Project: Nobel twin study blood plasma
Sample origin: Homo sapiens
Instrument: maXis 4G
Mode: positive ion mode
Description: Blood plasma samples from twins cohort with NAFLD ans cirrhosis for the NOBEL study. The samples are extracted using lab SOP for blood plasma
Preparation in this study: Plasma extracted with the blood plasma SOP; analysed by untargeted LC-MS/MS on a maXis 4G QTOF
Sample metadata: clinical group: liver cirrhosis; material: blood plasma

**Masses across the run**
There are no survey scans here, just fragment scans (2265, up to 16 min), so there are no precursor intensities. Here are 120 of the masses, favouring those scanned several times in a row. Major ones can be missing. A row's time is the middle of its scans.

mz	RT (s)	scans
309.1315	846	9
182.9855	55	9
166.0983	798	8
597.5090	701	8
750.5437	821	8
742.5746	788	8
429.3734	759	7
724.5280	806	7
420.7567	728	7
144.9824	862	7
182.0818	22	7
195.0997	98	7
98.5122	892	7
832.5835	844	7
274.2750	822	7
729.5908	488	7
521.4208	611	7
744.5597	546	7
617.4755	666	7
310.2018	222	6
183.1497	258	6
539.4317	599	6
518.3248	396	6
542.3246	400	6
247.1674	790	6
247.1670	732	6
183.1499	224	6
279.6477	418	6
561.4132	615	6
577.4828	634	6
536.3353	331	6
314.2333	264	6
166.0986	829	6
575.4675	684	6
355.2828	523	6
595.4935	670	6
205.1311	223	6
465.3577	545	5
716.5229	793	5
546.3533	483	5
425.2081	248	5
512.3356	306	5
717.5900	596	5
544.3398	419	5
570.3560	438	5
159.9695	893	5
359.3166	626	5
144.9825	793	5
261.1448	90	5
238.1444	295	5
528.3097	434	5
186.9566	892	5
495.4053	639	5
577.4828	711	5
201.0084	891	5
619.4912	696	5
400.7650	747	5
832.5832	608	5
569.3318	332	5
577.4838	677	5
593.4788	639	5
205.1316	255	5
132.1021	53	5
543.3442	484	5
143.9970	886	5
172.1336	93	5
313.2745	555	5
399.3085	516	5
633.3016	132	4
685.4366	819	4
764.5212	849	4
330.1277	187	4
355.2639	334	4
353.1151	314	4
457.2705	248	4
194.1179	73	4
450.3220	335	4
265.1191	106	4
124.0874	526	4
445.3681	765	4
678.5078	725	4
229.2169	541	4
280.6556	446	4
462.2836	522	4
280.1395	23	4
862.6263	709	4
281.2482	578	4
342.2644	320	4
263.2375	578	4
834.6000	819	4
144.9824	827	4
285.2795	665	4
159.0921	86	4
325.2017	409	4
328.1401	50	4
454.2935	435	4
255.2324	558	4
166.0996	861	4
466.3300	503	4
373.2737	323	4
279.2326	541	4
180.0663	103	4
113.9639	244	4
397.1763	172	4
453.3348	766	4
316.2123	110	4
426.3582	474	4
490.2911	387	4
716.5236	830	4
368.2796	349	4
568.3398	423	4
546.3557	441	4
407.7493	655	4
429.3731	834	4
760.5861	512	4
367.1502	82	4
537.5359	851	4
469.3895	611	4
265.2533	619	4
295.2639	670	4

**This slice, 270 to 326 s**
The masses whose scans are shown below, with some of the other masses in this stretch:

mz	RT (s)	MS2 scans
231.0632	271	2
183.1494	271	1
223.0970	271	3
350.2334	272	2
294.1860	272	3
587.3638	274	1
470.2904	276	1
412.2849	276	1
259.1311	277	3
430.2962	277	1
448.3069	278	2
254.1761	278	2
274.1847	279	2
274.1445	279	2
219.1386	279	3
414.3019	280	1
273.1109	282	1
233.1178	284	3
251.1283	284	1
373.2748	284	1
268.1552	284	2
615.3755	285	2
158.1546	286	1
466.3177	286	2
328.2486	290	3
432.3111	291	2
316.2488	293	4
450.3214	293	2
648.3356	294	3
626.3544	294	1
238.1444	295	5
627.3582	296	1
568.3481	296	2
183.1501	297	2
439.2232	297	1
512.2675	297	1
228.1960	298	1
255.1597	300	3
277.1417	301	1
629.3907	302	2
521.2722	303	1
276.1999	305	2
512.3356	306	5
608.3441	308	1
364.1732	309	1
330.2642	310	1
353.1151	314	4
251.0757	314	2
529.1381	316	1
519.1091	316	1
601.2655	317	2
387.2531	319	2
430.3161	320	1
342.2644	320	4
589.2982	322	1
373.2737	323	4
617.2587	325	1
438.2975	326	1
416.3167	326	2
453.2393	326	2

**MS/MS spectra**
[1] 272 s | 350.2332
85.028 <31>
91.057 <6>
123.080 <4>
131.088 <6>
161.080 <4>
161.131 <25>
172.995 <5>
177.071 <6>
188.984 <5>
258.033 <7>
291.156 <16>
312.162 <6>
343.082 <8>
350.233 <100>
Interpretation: Tentative composition C20H32NO4+.

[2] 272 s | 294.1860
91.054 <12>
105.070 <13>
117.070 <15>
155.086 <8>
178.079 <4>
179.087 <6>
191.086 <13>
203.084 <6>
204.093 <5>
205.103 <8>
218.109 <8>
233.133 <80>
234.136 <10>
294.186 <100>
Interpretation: The ion is C20H24NO+. (p = 1.00). Class: Dibenzocycloheptenes.
Peak formulas, by exact mass: 294.186: precursor; 233.133: C18H17+ loss of C2H7NO; 218.109: C17H14+•; 191.086: C15H11+; 155.086: C12H11+; 117.070: C9H9+; 105.070: C8H9+; 91.054: C7H7+

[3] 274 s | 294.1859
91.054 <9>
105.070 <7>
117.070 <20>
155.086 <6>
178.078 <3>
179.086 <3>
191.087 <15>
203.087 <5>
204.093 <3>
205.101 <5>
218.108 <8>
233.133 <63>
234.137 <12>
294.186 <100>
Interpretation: The ion is C20H24NO+. (p = 1.00).
Peak formulas, by exact mass: 294.186: precursor; 233.133: C18H17+ loss of C2H7NO; 205.101: C16H13+ loss of C4H11NO; 191.087: C15H11+; 179.086: C14H11+; 155.086: C12H11+; 117.070: C9H9+; 105.070: C8H9+; 91.054: C7H7+

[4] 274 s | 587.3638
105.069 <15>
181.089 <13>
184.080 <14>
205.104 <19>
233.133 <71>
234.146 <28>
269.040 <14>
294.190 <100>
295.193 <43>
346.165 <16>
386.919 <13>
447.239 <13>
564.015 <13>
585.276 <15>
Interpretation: Tentative composition C40H47N2O2+. This ion alone may not settle the call. Much of the strong signal is not assigned to this ion.

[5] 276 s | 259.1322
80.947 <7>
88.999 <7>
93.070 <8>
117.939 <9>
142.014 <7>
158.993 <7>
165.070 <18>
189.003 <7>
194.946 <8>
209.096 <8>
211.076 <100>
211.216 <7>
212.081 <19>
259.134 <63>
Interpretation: By mass alone: 93.070 C7H9+. Tentative formulas, best first: C16H19O3+ 0.19. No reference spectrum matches.

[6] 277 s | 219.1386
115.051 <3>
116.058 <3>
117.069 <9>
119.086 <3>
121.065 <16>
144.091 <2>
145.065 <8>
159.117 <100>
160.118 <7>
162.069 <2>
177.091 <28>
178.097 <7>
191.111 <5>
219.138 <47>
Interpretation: The ion is C14H19O2+. (p = 1.00).
Peak formulas, by exact mass: 219.138: precursor; 177.091: C11H13O2+ loss of C3H6; 159.117: C12H15+ loss of C2H4O2; 145.065: C10H9O+ loss of C4H10O; 121.065: C8H9O+ loss of C6H10O

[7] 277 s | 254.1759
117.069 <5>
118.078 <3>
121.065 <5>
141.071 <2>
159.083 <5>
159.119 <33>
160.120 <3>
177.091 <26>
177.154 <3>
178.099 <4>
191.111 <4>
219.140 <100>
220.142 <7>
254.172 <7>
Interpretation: Tentative composition C14H24NO3+. A better scan would help confirm this.

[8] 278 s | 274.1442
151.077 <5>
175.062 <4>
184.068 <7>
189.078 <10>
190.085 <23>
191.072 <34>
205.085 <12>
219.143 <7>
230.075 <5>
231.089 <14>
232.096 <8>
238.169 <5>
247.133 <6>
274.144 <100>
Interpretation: Tentative composition C16H20NO3+.

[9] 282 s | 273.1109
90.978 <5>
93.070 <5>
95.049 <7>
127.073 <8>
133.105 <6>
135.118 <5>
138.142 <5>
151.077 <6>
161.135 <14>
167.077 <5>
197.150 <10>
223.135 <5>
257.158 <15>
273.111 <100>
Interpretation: Tentative composition C14H18NaO4+. This ion alone may not settle the call.

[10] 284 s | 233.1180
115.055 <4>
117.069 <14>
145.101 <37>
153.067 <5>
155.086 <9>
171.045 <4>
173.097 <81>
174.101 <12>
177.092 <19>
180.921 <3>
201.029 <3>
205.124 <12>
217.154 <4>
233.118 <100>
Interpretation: The ion is C14H17O3+. (p = 1.00).
Peak formulas, by exact mass: 233.118: precursor; 177.092: C11H13O2+ loss of C3H4O; 173.097: C12H13O+ loss of C2H4O2; 171.045: C11H7O2+; 155.086: C12H11+ loss of C2H6O3; 145.101: C11H13+ loss of C3H4O3; 117.069: C9H9+; 115.055: C9H7+

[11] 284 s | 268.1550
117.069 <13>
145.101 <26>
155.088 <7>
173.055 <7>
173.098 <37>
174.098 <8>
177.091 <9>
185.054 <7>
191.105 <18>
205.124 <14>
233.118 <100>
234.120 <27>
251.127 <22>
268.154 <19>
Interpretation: The ion is C14H22NO4+. A better scan would help confirm this.

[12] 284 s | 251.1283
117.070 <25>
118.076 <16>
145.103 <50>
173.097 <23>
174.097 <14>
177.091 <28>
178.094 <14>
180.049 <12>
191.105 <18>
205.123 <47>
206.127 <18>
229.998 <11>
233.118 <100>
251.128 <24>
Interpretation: Likely formula C14H18O4 ([M+H]+, ion C14H19O4+). (p = 0.73).
Peak formulas, by exact mass: 251.128: precursor; 233.118: C14H17O3+ loss of H2O; 205.123: C13H17O2+ loss of CH2O2; 177.091: C11H13O2+ loss of C3H6O2; 173.097: C12H13O+ loss of C2H6O3; 117.070: C9H9+

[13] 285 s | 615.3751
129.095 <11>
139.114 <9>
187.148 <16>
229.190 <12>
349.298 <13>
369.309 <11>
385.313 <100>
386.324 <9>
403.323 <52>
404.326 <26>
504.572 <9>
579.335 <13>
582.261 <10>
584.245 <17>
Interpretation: The ion is C32H55O11+. A better scan would help confirm this.

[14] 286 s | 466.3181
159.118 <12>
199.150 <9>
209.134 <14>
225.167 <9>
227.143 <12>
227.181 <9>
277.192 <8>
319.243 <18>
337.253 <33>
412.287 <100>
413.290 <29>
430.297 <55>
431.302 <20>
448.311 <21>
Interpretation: Tentative: glycocholic acid (C26H43NO6, [M+H]+), CC12CCC(O)CC1CC(O)C1C2CC(O)C2(C)C(C(C)CCC(=O)NCC(=O)O)CCC12, or a close isomer.
Peak formulas, by exact mass: 430.297: C26H40NO4+ loss of 2 H2O; 337.253: C24H33O+; 319.243: C24H31+; 227.181: C17H23+; 227.143: C16H19O+; 159.118: C12H15+

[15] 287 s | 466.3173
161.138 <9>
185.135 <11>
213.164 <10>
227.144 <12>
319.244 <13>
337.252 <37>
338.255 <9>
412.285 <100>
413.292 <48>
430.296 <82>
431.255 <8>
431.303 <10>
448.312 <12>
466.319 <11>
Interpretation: C26H43NO6, [M+H]+: glycocholic acid or an isomer (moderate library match). CC(CCC(=O)NCC(=O)O)C1CCC2C3C(O)CC4CC(O)CCC4(C)C3CC(O)C12C. Belongs to Lipids and lipid-like molecules > Steroids and steroid derivatives.
Peak formulas, by exact mass: 466.319: precursor; 431.303: C26H41NO4+•; 430.296: C26H40NO4+ loss of 2 H2O; 412.285: C26H38NO3+ loss of 3 H2O; 337.252: C24H33O+; 227.144: C16H19O+; 213.164: C16H21+

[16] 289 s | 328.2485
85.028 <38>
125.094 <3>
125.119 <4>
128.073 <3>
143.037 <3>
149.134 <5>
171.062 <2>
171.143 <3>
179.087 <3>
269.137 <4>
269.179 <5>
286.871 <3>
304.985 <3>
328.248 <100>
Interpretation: The ion is C18H34NO4+. (p = 0.98).
Peak formulas, by exact mass: 328.248: precursor; 85.028: C4H5O2+

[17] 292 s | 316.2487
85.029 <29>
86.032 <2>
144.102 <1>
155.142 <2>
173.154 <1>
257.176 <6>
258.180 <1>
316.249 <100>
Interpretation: [M+H]+ of CAR 10:0, C17H33NO4 (rule-based lipid annotation).
Peak formulas, by exact mass: 316.249: precursor; 257.176: C14H25O4+ loss of C3H9N; 155.142: C10H19O+; 144.102: C7H14NO2+; 85.029: C4H5O2+

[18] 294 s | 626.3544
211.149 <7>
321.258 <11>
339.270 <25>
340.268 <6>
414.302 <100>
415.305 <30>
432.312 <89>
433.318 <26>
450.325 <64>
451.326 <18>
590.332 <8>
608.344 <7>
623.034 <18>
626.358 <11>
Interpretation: Likely formula C32H51NO11 ([M+H]+, ion C32H52NO11+). (p = 0.94). Class: Steroids and steroid derivatives.
Structure candidates for C32H51NO11 [M+H]+, most likely first: Glycochenodeoxycholic acid 3-glucuronide, CC(CCC(=O)NCC(=O)O)C1CCC2C3C(O)CC4CC(OC5OC(C(=O)O)C(O)C(O)C5O)CCC4(C)C3CCC12C (0.14); CC(CCC(=O)NCC(=O)O)C1CCC2C3CCC4CC(OC5OC(C(=O)O)C(O)C(O)C5O)CCC4(C)C3CC(O)C12C (in silico) (0.08); something else (0.78)
Peak formulas, by exact mass: 626.358: precursor; 608.344: C32H50NO10+ loss of H2O; 590.332: C32H48NO9+ loss of 2 H2O; 432.312: C26H42NO4+; 414.302: C26H40NO3+; 339.270: C24H35O+; 321.258: C24H33+; 211.149: C16H19+

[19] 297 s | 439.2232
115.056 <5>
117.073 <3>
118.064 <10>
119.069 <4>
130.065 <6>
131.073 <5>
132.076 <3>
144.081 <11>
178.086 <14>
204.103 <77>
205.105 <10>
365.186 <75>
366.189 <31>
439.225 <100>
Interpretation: Likely formula C25H30N2O5 ([M+H]+, ion C25H31N2O5+). (p = 0.95). Class: Carboxylic acids and derivatives.
Structure candidates for C25H30N2O5 [M+H]+, most likely first: CCOC(=O)C(CCc1ccccc1)NC1CCc2ccccc2N(CC(=O)OC)C1=O (in silico) (0.19); CCOC(=O)C(CCc1ccccc1)NC1CCCc2ccccc2N(CC(=O)O)C1=O (0.04); something else (0.77)
Peak formulas, by exact mass: 439.225: precursor; 365.186: C22H25N2O3+ loss of C3H6O2; 204.103: C12H14NO2+; 178.086: C10H12NO2+; 144.081: C10H10N+; 130.065: C9H8N+

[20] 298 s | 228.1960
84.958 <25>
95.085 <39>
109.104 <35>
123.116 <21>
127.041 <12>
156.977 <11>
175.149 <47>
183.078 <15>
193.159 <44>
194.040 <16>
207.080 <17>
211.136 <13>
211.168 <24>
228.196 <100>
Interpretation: The ion is C13H26NO2+.

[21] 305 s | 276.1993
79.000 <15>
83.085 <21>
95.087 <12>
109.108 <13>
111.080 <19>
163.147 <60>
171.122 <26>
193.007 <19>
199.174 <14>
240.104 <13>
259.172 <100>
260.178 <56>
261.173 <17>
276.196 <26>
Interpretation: Tentative composition C14H30NO2S+.

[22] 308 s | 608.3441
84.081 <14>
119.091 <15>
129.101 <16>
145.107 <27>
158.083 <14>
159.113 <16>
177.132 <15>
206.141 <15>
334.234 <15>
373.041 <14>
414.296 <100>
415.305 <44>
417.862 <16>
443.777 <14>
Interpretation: By mass alone: 159.113 C7H15N2O2+, 84.081 C5H10N+. No formula scored well. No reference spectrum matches.

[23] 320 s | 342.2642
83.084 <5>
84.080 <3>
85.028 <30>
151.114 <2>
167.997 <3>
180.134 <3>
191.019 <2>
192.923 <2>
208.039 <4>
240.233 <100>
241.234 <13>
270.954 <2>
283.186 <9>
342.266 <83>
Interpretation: The ion is C19H36NO4+. A better scan would help confirm this. (p = 0.97).
Peak formulas, by exact mass: 342.266: precursor; 240.233: C15H30NO+

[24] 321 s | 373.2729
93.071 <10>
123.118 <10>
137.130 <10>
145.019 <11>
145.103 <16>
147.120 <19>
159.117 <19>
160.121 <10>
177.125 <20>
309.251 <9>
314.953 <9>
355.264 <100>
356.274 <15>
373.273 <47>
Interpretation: Tentative composition C24H37O3+. (p = 0.55).
Peak formulas, by exact mass: 355.264: C24H35O2+ loss of H2O; 159.117: C12H15+; 123.118: C9H15+

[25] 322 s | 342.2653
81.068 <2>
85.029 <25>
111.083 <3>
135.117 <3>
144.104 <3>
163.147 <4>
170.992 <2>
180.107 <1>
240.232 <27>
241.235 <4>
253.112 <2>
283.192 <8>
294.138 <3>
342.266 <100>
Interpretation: Tentative composition C19H36NO4+. (p = 0.85). Class: Fatty Acyls.
Peak formulas, by exact mass: 342.266: precursor; 283.192: C16H27O4+ loss of C3H9N; 240.232: C15H30NO+; 135.117: C10H15+; 85.029: C4H5O2+

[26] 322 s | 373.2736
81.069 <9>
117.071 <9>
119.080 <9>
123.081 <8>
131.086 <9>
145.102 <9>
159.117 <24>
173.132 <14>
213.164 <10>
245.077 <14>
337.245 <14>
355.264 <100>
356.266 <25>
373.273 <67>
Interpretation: The ion is C24H37O3+. (p = 0.99). Class: Steroids and steroid derivatives.
Peak formulas, by exact mass: 373.273: precursor; 355.264: C24H35O2+ loss of H2O; 213.164: C16H21+; 173.132: C13H17+; 159.117: C12H15+; 145.102: C11H13+; 131.086: C10H11+; 123.081: C8H11O+; 117.071: C9H9+

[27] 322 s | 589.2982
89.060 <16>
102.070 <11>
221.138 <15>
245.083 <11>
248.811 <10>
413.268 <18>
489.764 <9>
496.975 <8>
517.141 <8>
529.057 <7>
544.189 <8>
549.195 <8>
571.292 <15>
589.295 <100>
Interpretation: Mass differences fit C6H8O6 to 413.268. By mass alone: 89.060 C4H9O2+. Commonly read as 89.060 (polyethylene glycol unit), though other structures fit. No formula scored well. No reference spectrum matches.

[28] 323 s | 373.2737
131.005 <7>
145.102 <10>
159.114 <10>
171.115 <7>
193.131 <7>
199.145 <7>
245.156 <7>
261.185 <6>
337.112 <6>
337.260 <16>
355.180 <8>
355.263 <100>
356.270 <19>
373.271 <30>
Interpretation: The ion is C24H37O3+. (p = 0.99). Class: Steroids and steroid derivatives.
Peak formulas, by exact mass: 373.271: precursor; 356.270: C24H36O2+•; 355.263: C24H35O2+ loss of H2O; 261.185: C17H25O2+; 145.102: C11H13+

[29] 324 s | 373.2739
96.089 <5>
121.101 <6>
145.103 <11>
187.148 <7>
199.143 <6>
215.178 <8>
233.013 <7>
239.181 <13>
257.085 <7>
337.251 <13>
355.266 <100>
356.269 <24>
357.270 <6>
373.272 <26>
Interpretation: The ion is C24H37O3+.

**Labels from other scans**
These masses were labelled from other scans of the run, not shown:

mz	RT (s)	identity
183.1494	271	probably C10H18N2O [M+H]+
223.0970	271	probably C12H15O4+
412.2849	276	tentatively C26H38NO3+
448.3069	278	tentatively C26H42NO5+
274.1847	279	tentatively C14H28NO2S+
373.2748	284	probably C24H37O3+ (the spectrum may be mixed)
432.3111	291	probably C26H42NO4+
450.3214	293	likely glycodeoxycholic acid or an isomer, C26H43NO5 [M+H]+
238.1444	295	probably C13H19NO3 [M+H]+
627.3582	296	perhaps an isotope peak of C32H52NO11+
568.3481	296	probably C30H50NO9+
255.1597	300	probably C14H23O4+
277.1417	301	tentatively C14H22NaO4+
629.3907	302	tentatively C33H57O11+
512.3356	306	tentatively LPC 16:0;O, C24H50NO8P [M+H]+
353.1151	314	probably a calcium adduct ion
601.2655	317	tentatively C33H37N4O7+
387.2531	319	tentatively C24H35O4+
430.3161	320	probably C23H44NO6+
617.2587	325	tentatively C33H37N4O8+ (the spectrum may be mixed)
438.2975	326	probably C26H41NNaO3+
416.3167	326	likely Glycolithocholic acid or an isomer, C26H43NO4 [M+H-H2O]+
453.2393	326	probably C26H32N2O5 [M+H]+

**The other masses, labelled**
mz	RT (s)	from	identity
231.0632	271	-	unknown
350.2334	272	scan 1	tentatively C20H32NO4+
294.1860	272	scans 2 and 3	C20H24NO+
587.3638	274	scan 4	tentatively C40H47N2O2+ (the spectrum may be mixed)
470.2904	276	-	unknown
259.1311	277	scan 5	unknown
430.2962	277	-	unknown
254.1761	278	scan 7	tentatively C14H24NO3+
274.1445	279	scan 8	tentatively C16H20NO3+
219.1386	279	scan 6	C14H19O2+
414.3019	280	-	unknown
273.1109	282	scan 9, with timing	probably [M+Na]+ of the molecule that gives 251.1283 (C14H18O4)
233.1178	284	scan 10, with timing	probably [M+H-H2O]+ of the molecule that gives 251.1283 (C14H18O4)
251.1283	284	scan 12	probably C14H18O4 [M+H]+
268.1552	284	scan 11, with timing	probably [M+NH4]+ of the molecule that gives 251.1283 (C14H18O4)
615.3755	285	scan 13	probably C32H55O11+
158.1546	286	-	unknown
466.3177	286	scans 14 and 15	tentatively glycocholic acid or an isomer, C26H43NO6 [M+H]+
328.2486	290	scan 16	C18H34NO4+
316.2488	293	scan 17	CAR 10:0, C17H33NO4 [M+H]+
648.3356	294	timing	probably [M+Na]+ of the molecule that gives 626.3544 (C32H51NO11)
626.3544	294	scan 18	probably C32H51NO11 [M+H]+
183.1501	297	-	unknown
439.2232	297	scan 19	probably C25H30N2O5 [M+H]+
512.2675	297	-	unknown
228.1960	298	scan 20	probably C13H26NO2+
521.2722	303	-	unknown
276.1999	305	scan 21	tentatively C14H30NO2S+
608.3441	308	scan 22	unknown
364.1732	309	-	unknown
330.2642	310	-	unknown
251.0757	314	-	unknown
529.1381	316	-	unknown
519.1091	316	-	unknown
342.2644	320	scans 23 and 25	probably C19H36NO4+
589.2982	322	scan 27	unknown
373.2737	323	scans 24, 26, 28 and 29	tentatively C24H37O3+

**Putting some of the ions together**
- At 284 s, 4 masses probably come from one molecule, C14H18O4: 251.1283 [M+H]+, 273.1109 [M+Na]+, 268.1552 [M+NH4]+ and 233.1178 [M+H-H2O]+.
- At 294 s, 2 masses probably come from one molecule, C32H51NO11: 626.3544 [M+H]+ and 648.3356 [M+Na]+.